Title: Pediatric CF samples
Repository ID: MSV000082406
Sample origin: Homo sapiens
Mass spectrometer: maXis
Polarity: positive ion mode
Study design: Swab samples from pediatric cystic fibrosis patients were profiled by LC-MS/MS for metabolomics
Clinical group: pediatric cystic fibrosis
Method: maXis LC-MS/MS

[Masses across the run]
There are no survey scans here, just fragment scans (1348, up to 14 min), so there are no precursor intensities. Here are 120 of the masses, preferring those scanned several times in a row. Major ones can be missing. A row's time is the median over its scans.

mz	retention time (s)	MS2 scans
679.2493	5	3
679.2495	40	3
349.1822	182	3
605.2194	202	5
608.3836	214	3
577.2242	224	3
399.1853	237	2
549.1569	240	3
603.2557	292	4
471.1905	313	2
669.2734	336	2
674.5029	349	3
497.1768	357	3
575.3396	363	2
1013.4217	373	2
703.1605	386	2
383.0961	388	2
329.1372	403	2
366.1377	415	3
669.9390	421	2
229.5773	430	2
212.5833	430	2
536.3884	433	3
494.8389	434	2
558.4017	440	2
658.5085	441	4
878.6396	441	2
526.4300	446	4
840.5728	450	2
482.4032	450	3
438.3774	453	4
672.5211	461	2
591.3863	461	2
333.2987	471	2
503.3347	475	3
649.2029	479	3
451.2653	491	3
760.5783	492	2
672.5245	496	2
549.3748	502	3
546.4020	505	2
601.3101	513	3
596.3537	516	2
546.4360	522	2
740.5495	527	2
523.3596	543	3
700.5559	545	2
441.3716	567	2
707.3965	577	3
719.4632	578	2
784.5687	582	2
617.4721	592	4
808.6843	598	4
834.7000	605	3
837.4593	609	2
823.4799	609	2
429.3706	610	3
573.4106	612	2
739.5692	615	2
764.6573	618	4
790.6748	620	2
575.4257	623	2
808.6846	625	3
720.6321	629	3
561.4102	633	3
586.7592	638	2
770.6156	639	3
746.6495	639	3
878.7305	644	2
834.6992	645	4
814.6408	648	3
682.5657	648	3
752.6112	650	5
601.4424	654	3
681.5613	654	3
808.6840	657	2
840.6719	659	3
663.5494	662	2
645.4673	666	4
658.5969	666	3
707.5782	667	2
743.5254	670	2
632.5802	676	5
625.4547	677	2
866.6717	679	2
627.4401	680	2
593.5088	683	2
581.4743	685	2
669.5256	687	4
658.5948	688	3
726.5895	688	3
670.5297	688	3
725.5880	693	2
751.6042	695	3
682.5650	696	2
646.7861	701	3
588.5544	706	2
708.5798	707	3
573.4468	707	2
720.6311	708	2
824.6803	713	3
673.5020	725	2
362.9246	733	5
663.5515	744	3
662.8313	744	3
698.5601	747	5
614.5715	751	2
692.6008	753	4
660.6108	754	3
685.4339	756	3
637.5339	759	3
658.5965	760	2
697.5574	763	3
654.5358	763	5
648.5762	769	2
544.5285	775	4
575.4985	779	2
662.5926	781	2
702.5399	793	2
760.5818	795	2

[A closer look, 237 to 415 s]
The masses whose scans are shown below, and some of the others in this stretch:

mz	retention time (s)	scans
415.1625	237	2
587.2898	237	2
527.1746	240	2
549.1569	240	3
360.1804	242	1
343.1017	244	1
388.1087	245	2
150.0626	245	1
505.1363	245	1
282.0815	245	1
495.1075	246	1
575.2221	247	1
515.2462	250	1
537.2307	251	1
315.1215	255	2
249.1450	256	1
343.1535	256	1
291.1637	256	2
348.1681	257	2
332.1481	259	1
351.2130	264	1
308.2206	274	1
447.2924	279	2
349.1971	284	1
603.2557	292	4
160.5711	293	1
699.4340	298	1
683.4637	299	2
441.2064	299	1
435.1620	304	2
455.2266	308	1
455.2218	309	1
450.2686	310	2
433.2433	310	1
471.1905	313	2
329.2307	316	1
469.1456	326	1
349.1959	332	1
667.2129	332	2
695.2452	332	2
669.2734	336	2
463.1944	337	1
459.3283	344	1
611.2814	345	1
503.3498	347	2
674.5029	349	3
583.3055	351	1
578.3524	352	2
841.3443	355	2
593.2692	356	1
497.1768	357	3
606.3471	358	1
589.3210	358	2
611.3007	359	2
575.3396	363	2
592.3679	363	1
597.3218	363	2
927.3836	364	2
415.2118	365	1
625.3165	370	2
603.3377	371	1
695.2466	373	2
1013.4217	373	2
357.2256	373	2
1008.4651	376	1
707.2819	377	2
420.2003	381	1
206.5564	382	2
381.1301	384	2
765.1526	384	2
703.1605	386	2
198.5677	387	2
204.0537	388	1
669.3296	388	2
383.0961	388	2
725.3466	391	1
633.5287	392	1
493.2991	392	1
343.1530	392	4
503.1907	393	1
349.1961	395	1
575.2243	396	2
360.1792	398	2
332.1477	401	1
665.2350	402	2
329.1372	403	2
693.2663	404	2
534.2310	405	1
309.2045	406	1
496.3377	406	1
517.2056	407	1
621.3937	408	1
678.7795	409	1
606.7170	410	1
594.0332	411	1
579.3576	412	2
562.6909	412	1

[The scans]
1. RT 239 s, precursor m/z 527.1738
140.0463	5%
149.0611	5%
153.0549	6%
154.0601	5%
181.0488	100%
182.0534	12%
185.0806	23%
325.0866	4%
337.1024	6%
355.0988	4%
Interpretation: Ion formula probably C24H31O13+. This ion alone may not settle the call.
Fragment ions:
- 153.0549 = C8H9O3+
- 181.0488 = C9H9O4+
- 185.0806 = C9H13O4+

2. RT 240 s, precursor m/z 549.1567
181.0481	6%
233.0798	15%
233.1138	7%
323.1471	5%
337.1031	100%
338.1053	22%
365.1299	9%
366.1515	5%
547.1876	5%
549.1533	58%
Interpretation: [M+Na]+ of C24H30O13; a weak lead is COc1cc(C(=O)OCC2OC(Oc3cc(OC)c(OC)c(OC)c3)C(O)C(O)C2O)cc(OC)c1O or something close to it. This ion alone may not settle the call.
Fragment ions:
- 181.0481 = C9H9O4+
- 233.0798 = C13H13O4+
- 233.1138 = C12H18NaO3+
- 337.1031 = C18H18NaO5+
- 549.1533 = C24H30NaO13+ precursor

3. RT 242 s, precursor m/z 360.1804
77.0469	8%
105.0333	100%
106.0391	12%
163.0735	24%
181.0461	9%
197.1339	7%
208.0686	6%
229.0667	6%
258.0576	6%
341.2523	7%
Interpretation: Ion formula probably C20H26NO5+. This scan alone may not settle the call.
Fragment ions:
- 105.0333 = C7H5O+

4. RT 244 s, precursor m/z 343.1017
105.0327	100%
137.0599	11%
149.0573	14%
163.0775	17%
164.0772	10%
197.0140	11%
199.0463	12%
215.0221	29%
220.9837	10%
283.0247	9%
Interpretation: Ion C15H19O9+, likely [M+H]+ of C15H18O9; structure open. This scan alone may not settle the call.
Fragment ions:
- 105.0327 = C7H5O+
- 137.0599 = C8H9O2+
Possible structures for C15H18O9 [M+H]+ (probability):
- O=C(OCCOC1OC(C(=O)O)C(O)C(O)C1O)c1ccccc1 (in silico) 0.14
- something else 0.86

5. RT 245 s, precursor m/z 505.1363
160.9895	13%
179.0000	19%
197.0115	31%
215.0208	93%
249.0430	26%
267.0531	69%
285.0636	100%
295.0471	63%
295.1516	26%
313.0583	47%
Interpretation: Tentative formulas, best first: C21H29O12S+ 0.45.

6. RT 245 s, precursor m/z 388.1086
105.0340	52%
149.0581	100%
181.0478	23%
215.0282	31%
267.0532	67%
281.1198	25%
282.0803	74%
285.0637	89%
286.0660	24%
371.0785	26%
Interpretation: Tentative formulas, best first: C16H23ClN3O4S+ 0.10.

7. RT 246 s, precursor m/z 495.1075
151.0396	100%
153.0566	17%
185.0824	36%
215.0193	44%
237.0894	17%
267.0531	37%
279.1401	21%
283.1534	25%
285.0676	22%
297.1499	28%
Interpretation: No annotation.

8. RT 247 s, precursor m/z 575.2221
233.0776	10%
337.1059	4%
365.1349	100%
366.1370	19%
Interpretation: Ion C31H36NaO9+, likely [M+Na]+ of C31H36O9; structure open. This scan alone may not settle the call.
Fragment ions:
- 233.0776 = C11H14NaO4+
- 337.1059 = C20H17O5+
- 365.1349 = C20H22NaO5+

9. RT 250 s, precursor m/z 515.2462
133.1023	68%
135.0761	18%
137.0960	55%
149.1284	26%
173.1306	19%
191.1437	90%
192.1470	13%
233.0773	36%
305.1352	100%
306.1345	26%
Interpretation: Composition C25H39O11+; not identified further. This scan alone may not settle the call. Much of the strong signal is not assigned to this ion.

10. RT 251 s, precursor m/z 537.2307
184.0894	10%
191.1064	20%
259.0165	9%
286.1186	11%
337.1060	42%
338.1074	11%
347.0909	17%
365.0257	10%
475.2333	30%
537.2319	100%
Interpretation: Ion formula probably C25H38NaO11+. This ion alone may not settle the call.

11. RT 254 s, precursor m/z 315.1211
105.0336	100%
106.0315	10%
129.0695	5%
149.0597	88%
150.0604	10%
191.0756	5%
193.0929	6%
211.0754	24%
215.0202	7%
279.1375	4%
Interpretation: Tentatively Diethylene glycol dibenzoate, O=C(OCCOCCOC(=O)c1ccccc1)c1ccccc1 (C18H18O5, [M+H]+).
Fragment ions:
- 105.0336 = C7H5O+
- 129.0695 = C10H9+
- 149.0597 = C9H9O2+
- 211.0754 = C14H11O2+
Possible structures for C18H18O5 [M+H]+ (probability):
- Diethylene glycol dibenzoate, O=C(OCCOCCOC(=O)c1ccccc1)c1ccccc1 0.52
- 2-[2-(2-benzoyloxyethoxy)ethyl]benzoic acid, O=C(OCCOCCc1ccccc1C(=O)O)c1ccccc1 0.06
- something else 0.42

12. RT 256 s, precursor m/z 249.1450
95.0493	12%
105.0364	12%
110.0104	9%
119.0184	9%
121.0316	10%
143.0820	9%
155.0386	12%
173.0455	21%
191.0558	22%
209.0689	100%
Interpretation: Fragments with one fitting formula: 95.0493 C6H7O+.

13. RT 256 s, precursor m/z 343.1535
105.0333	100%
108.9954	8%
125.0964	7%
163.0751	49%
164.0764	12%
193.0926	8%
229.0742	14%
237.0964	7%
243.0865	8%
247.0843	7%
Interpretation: Likely Di(propylene glycol) dibenzoate, CC(COCC(C)OC(=O)c1ccccc1)OC(=O)c1ccccc1 or a close isomer (C20H22O5, [M+H]+).
Fragment ions:
- 105.0333 = C7H5O+
- 125.0964 = C8H13O+
- 163.0751 = C10H11O2+
Possible structures for C20H22O5 [M+H]+ (probability):
- Di(propylene glycol) dibenzoate, CC(COCC(C)OC(=O)c1ccccc1)OC(=O)c1ccccc1 0.43
- 3-(2-benzoyloxypropoxy)propyl benzoate, CC(COCCCOC(=O)c1ccccc1)OC(=O)c1ccccc1 0.11
- 2-(2-benzoyloxypropoxy)propyl benzoate, CC(COC(=O)c1ccccc1)OCC(C)OC(=O)c1ccccc1 0.07
- something else 0.39

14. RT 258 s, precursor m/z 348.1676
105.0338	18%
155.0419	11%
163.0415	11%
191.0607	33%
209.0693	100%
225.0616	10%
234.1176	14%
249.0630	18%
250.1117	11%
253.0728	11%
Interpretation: Ion formula probably C19H23N3NaO2+.
Fragment ions:
- 105.0338 = C7H5O+
- 191.0607 = C13H7N2+
- 209.0693 = C13H9N2O+
- 225.0616 = C11H10N2NaO2+
- 249.0630 = C13H10N2NaO2+ loss of C6H13N

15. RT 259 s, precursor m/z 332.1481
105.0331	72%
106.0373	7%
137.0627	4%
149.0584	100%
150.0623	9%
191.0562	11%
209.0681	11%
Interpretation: [M+NH4]+ of C18H18O5, probably Diethylene glycol dibenzoate, O=C(OCCOCCOC(=O)c1ccccc1)c1ccccc1. This scan alone may not settle the call.
Fragment ions:
- 105.0331 = C7H5O+ benzoyl
- 149.0584 = C9H9O2+
- 191.0562 = C10H9NO3+•
- 209.0681 = C10H11NO4+•
Possible structures for C18H18O5 [M+NH4]+ (probability):
- Diethylene glycol dibenzoate, O=C(OCCOCCOC(=O)c1ccccc1)c1ccccc1 0.85
- something else 0.15

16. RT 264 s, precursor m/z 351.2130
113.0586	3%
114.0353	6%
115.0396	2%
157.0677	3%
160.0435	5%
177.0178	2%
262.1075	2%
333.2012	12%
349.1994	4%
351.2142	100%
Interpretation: Ion formula probably C18H32NaO5+. This spectrum alone may not be enough to confirm it.

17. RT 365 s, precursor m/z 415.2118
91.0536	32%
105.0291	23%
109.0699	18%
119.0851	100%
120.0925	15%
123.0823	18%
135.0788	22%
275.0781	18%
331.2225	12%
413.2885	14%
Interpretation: Composition C24H31O6+; not identified further. This scan alone may not settle the call.

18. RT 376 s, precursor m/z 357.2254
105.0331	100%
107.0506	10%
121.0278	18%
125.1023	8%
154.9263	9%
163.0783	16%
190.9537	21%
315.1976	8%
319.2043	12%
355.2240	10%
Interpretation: Ion formula probably C19H33O6+.
Fragment ions:
- 105.0331 = C7H5O+
- 121.0278 = C7H5O2+

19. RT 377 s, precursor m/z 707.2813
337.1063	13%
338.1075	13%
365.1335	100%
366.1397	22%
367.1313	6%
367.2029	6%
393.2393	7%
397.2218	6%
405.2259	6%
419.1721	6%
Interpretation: Ion formula probably C40H44NaO10+.
Fragment ions:
- 337.1063 = C20H17O5+
- 338.1075 = C27H14+•
- 365.1335 = C20H22NaO5+
- 397.2218 = C21H33O7+
- 405.2259 = C23H33O6+

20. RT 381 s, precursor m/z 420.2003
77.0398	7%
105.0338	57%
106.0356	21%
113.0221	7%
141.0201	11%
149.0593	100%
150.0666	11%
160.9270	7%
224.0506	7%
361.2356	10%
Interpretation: Tentatively 2-[2-[2-(2-benzoyloxyethoxy)ethoxy]ethoxy]ethyl benzoate, O=C(OCCOCCOCCOCCOC(=O)c1ccccc1)c1ccccc1 (C22H26O7, [M+NH4]+).
Fragment ions:
- 105.0338 = C7H5O+
- 113.0221 = C5H5O3+
- 149.0593 = C9H9O2+
- 150.0666 = C9H10O2+•
Possible structures for C22H26O7 [M+NH4]+ (probability):
- 2-[2-[2-(2-benzoyloxyethoxy)ethoxy]ethoxy]ethyl benzoate, O=C(OCCOCCOCCOCCOC(=O)c1ccccc1)c1ccccc1 0.68
- something else 0.32

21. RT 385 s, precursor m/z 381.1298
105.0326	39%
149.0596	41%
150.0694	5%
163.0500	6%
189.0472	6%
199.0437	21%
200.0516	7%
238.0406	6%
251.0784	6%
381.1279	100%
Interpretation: Tentatively Triethylene glycol dibenzoate, O=C(OCCOCCOCCOC(=O)c1ccccc1)c1ccccc1 (C20H22O6, [M+Na]+). This scan alone may not settle the call.
Fragment ions:
- 105.0326 = C7H5O+
- 149.0596 = C9H9O2+
- 381.1279 = C20H22NaO6+ precursor
Possible structures for C20H22O6 [M+Na]+ (probability):
- Triethylene glycol dibenzoate, O=C(OCCOCCOCCOC(=O)c1ccccc1)c1ccccc1 0.67
- 2-[2-[2-(2-benzoyloxyethoxy)ethoxy]ethyl]benzoic acid, O=C(OCCOCCOCCc1ccccc1C(=O)O)c1ccccc1 0.07
- something else 0.26

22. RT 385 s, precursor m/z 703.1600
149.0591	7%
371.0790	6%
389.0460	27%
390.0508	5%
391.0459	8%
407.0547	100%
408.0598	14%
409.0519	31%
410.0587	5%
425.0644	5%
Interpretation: Tentative formulas, best first: C28H35N2O17S+ 0.09.

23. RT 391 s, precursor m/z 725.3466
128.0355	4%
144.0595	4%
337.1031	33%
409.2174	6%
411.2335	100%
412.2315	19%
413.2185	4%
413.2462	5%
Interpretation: Ion formula probably C38H54NaO12+.
Fragment ions:
- 337.1031 = C18H18NaO5+
- 409.2174 = C20H34NaO7+
- 411.2335 = C20H36NaO7+
- 413.2462 = C29H33O2+

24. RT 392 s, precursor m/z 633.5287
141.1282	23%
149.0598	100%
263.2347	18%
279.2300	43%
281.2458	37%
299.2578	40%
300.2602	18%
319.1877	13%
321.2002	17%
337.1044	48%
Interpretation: Ion formula probably C36H73O8+.
Fragment ions:
- 149.0598 = C9H9O2+
- 279.2300 = C18H31O2+
- 281.2458 = C18H33O2+
- 299.2578 = C18H35O3+

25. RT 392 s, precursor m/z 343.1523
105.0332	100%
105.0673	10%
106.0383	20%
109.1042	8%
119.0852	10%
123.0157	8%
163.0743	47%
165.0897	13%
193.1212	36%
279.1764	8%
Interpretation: Likely Di(propylene glycol) dibenzoate, CC(COCC(C)OC(=O)c1ccccc1)OC(=O)c1ccccc1 or a close isomer (C20H22O5, [M+H]+).
Fragment ions:
- 105.0332 = C7H5O+
- 119.0852 = C9H11+
- 163.0743 = C10H11O2+
- 165.0897 = C10H13O2+
- 193.1212 = C12H17O2+
Possible structures for C20H22O5 [M+H]+ (probability):
- Di(propylene glycol) dibenzoate, CC(COCC(C)OC(=O)c1ccccc1)OC(=O)c1ccccc1 0.43
- 3-(2-benzoyloxypropoxy)propyl benzoate, CC(COCCCOC(=O)c1ccccc1)OC(=O)c1ccccc1 0.10
- 2-(2-benzoyloxypropoxy)propyl benzoate, CC(COC(=O)c1ccccc1)OCC(C)OC(=O)c1ccccc1 0.06
- something else 0.41

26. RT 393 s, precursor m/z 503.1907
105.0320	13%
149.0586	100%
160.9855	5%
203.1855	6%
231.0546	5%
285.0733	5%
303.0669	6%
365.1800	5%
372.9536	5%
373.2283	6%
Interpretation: Ion C26H31O10+, likely [M+H]+ of C26H30O10; structure open. This scan alone may not settle the call.
Fragment ions:
- 149.0586 = C9H9O2+
Possible structures for C26H30O10 [M+H]+ (probability):
- O=C(CCC(=O)OCCOCCOC(=O)c1ccccc1)OCCOCCOC(=O)c1ccccc1 (in silico) 0.11
- something else 0.89

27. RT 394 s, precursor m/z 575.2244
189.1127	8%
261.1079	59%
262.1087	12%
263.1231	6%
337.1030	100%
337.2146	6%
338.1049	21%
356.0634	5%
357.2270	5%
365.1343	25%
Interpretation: Ion C31H36NaO9+, likely [M+Na]+ of C31H36O9; structure open. This scan alone may not settle the call.
Fragment ions:
- 261.1079 = C13H18NaO4+
- 337.1030 = C18H18NaO5+
- 365.1343 = C20H22NaO5+

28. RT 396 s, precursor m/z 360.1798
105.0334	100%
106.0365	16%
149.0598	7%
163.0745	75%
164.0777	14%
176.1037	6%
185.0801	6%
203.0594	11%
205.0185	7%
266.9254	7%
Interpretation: Ion formula probably C20H26NO5+.
Fragment ions:
- 105.0334 = C7H5O+
- 149.0598 = C9H9O2+
- 163.0745 = C10H11O2+
- 185.0801 = C9H13O4+

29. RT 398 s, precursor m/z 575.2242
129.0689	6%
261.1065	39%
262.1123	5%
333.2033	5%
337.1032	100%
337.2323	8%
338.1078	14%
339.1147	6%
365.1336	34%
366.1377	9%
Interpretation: Ion C31H36NaO9+, likely [M+Na]+ of C31H36O9; structure open. This scan alone may not settle the call.
Fragment ions:
- 129.0689 = C10H9+
- 337.1032 = C18H18NaO5+
- 365.1336 = C20H22NaO5+

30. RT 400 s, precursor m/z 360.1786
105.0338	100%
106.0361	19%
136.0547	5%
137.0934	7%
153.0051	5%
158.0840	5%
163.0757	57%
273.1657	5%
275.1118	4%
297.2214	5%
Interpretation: Ion formula probably C20H26NO5+.
Fragment ions:
- 105.0338 = C7H5O+
- 163.0757 = C10H11O2+

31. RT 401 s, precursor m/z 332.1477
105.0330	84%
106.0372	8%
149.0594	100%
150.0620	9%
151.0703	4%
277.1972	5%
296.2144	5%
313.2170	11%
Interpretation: Ion formula probably C18H22NO5+. This ion alone may not settle the call.
Fragment ions:
- 105.0330 = C7H5O+
- 149.0594 = C9H9O2+

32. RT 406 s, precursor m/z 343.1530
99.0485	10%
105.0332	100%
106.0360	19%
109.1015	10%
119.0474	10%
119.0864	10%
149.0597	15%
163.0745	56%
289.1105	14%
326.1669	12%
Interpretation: Likely Di(propylene glycol) dibenzoate, CC(COCC(C)OC(=O)c1ccccc1)OC(=O)c1ccccc1 or a close isomer (C20H22O5, [M+H]+).
Fragment ions:
- 105.0332 = C7H5O+
- 109.1015 = C8H13+
- 149.0597 = C9H9O2+
- 163.0745 = C10H11O2+
Possible structures for C20H22O5 [M+H]+ (probability):
- Di(propylene glycol) dibenzoate, CC(COCC(C)OC(=O)c1ccccc1)OC(=O)c1ccccc1 0.43
- 3-(2-benzoyloxypropoxy)propyl benzoate, CC(COCCCOC(=O)c1ccccc1)OC(=O)c1ccccc1 0.10
- 3-(3-benzoyloxypropoxy)propyl benzoate, O=C(OCCCOCCCOC(=O)c1ccccc1)c1ccccc1 0.08
- 2-(2-benzoyloxypropoxy)propyl benzoate, CC(COC(=O)c1ccccc1)OCC(C)OC(=O)c1ccccc1 0.08
- something else 0.31

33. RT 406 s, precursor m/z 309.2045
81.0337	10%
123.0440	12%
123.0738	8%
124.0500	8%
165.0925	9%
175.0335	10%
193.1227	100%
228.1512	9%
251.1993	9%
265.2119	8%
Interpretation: Ion formula probably C18H29O4+.
Fragment ions:
- 81.0337 = C5H5O+
- 123.0440 = C7H7O2+
- 193.1227 = C12H17O2+
- 251.1993 = C16H27O2+ loss of C2H2O2

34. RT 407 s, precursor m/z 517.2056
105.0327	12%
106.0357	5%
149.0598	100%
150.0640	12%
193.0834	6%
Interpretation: Ion formula probably C27H33O10+. This scan alone may not settle the call.
Fragment ions:
- 105.0327 = C7H5O+
- 149.0598 = C9H9O2+

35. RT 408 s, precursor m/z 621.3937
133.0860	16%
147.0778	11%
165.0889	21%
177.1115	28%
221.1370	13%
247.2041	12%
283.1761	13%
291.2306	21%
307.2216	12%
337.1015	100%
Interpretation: Fragments with one fitting formula: 133.0860 C6H13O3+. Possible markers: 133.0860 (polyethylene glycol unit).

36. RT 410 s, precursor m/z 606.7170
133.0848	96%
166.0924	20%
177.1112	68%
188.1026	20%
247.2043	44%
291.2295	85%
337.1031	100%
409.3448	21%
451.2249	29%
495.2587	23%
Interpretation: Unknown.

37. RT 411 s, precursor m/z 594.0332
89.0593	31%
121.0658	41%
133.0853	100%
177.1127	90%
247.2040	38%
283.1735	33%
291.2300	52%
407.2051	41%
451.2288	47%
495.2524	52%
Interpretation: Fragments with one fitting formula: 89.0593 C4H9O2+. Possible markers: 89.0593 (polyethylene glycol unit).

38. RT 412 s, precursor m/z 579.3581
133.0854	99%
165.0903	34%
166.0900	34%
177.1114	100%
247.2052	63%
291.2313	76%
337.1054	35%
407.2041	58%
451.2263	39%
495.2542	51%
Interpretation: No annotation.

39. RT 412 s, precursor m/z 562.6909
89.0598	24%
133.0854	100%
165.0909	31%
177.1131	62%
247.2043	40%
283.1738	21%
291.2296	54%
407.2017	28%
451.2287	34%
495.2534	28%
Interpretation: Fragments with one fitting formula: 89.0598 C4H9O2+. Possible markers: 89.0598 (polyethylene glycol unit).

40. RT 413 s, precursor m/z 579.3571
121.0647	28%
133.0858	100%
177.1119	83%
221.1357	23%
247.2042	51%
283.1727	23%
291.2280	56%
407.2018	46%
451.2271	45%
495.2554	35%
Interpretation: Fragments with one fitting formula: 133.0858 C6H13O3+, 121.0647 C8H9O+. Possible markers: 133.0858 (polyethylene glycol unit).

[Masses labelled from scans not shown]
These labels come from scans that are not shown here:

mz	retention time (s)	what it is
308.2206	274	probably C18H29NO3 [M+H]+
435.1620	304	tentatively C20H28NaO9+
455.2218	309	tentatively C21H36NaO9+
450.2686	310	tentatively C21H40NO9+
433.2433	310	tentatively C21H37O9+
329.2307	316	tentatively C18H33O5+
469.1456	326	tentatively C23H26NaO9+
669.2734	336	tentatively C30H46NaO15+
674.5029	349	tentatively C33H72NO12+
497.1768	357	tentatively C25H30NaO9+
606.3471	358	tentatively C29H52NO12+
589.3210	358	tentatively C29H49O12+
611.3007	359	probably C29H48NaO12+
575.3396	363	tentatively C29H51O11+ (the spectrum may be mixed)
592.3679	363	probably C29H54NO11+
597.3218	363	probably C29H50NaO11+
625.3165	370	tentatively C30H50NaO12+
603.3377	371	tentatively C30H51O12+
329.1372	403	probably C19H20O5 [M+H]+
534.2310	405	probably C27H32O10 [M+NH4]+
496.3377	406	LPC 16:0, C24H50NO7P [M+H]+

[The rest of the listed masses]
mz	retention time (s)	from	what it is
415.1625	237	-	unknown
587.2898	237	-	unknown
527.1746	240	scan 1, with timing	probably [M+H]+ of the molecule that gives 549.1569 (C24H30O13)
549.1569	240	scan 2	tentatively COc1cc(C(=O)OCC2OC(Oc3cc(OC)c(OC)c(OC)c3)C(O)C(O)C2O)cc(OC)c1O or an isomer, C24H30O13 [M+Na]+
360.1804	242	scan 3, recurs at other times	tentatively C20H26NO5+ (perhaps background, or a peak's tail)
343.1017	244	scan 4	probably C15H18O9 [M+H]+
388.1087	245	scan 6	unknown
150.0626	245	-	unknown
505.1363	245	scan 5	unknown
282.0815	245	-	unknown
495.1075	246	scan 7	unknown
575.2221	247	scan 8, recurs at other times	probably C31H36O9 [M+Na]+ (perhaps background, or a peak's tail)
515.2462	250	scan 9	probably C25H39O11+ (the spectrum may be mixed)
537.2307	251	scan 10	tentatively C25H38NaO11+
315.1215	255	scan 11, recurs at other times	tentatively Diethylene glycol dibenzoate, C18H18O5 [M+H]+, usually a lab contaminant (perhaps background, or a peak's tail)
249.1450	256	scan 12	unknown
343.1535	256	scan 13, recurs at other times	likely Di(propylene glycol) dibenzoate or an isomer, C20H22O5 [M+H]+, usually a lab contaminant (perhaps background, or a peak's tail)
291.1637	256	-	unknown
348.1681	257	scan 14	tentatively C19H23N3NaO2+
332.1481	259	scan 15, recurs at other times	likely Diethylene glycol dibenzoate, C18H18O5 [M+NH4]+, usually a lab contaminant (perhaps background, or a peak's tail)
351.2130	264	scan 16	tentatively C18H32NaO5+
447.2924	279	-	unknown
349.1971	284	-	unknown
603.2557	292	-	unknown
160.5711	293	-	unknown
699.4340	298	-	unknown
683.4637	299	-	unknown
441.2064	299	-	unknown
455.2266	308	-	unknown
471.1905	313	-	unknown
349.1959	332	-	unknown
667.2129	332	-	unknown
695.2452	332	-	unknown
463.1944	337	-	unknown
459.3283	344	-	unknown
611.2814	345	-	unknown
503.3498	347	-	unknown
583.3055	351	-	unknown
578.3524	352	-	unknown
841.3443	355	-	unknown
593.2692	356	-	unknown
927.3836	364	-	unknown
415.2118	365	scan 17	probably C24H31O6+
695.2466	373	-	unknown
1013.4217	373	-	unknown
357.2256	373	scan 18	tentatively C19H33O6+
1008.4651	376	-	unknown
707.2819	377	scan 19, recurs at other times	tentatively C40H44NaO10+ (perhaps background, or a peak's tail)
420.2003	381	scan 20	tentatively 2-[2-[2-(2-benzoyloxyethoxy)ethoxy]ethoxy]ethyl benzoate, C22H26O7 [M+NH4]+, usually a lab contaminant
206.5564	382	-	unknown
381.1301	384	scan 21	tentatively Triethylene glycol dibenzoate, C20H22O6 [M+Na]+, usually a lab contaminant
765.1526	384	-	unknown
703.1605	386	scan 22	unknown
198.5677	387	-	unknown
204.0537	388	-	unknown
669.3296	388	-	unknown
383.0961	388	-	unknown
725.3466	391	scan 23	tentatively C38H54NaO12+
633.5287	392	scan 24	tentatively C36H73O8+
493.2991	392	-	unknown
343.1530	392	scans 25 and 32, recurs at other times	likely Di(propylene glycol) dibenzoate or an isomer, C20H22O5 [M+H]+, usually a lab contaminant (perhaps background, or a peak's tail)
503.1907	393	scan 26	probably C26H30O10 [M+H]+
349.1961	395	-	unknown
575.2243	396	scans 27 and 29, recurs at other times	probably C31H36O9 [M+Na]+ (perhaps background, or a peak's tail)
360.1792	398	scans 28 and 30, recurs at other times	tentatively C20H26NO5+ (perhaps background, or a peak's tail)
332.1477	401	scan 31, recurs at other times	tentatively C18H22NO5+ (perhaps background, or a peak's tail)
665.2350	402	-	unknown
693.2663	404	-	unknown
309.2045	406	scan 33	tentatively C18H29O4+
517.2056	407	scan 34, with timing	probably [M+H]+ of the molecule that gives 534.2310 (C27H32O10)
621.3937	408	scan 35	unknown
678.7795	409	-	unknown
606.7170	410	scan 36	unknown
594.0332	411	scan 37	unknown
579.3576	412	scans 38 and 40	unknown
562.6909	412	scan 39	unknown

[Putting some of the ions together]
- At 240 s, 2 masses probably come from one molecule, tentatively COc1cc(C(=O)OCC2OC(Oc3cc(OC)c(OC)c(OC)c3)C(O)C(O)C2O)cc(OC)c1O or an isomer (C24H30O13): 549.1569 [M+Na]+ and 527.1746 [M+H]+.
- At 405 s, 2 masses probably come from one molecule, C27H32O10: 534.2310 [M+NH4]+ and 517.2056 [M+H]+.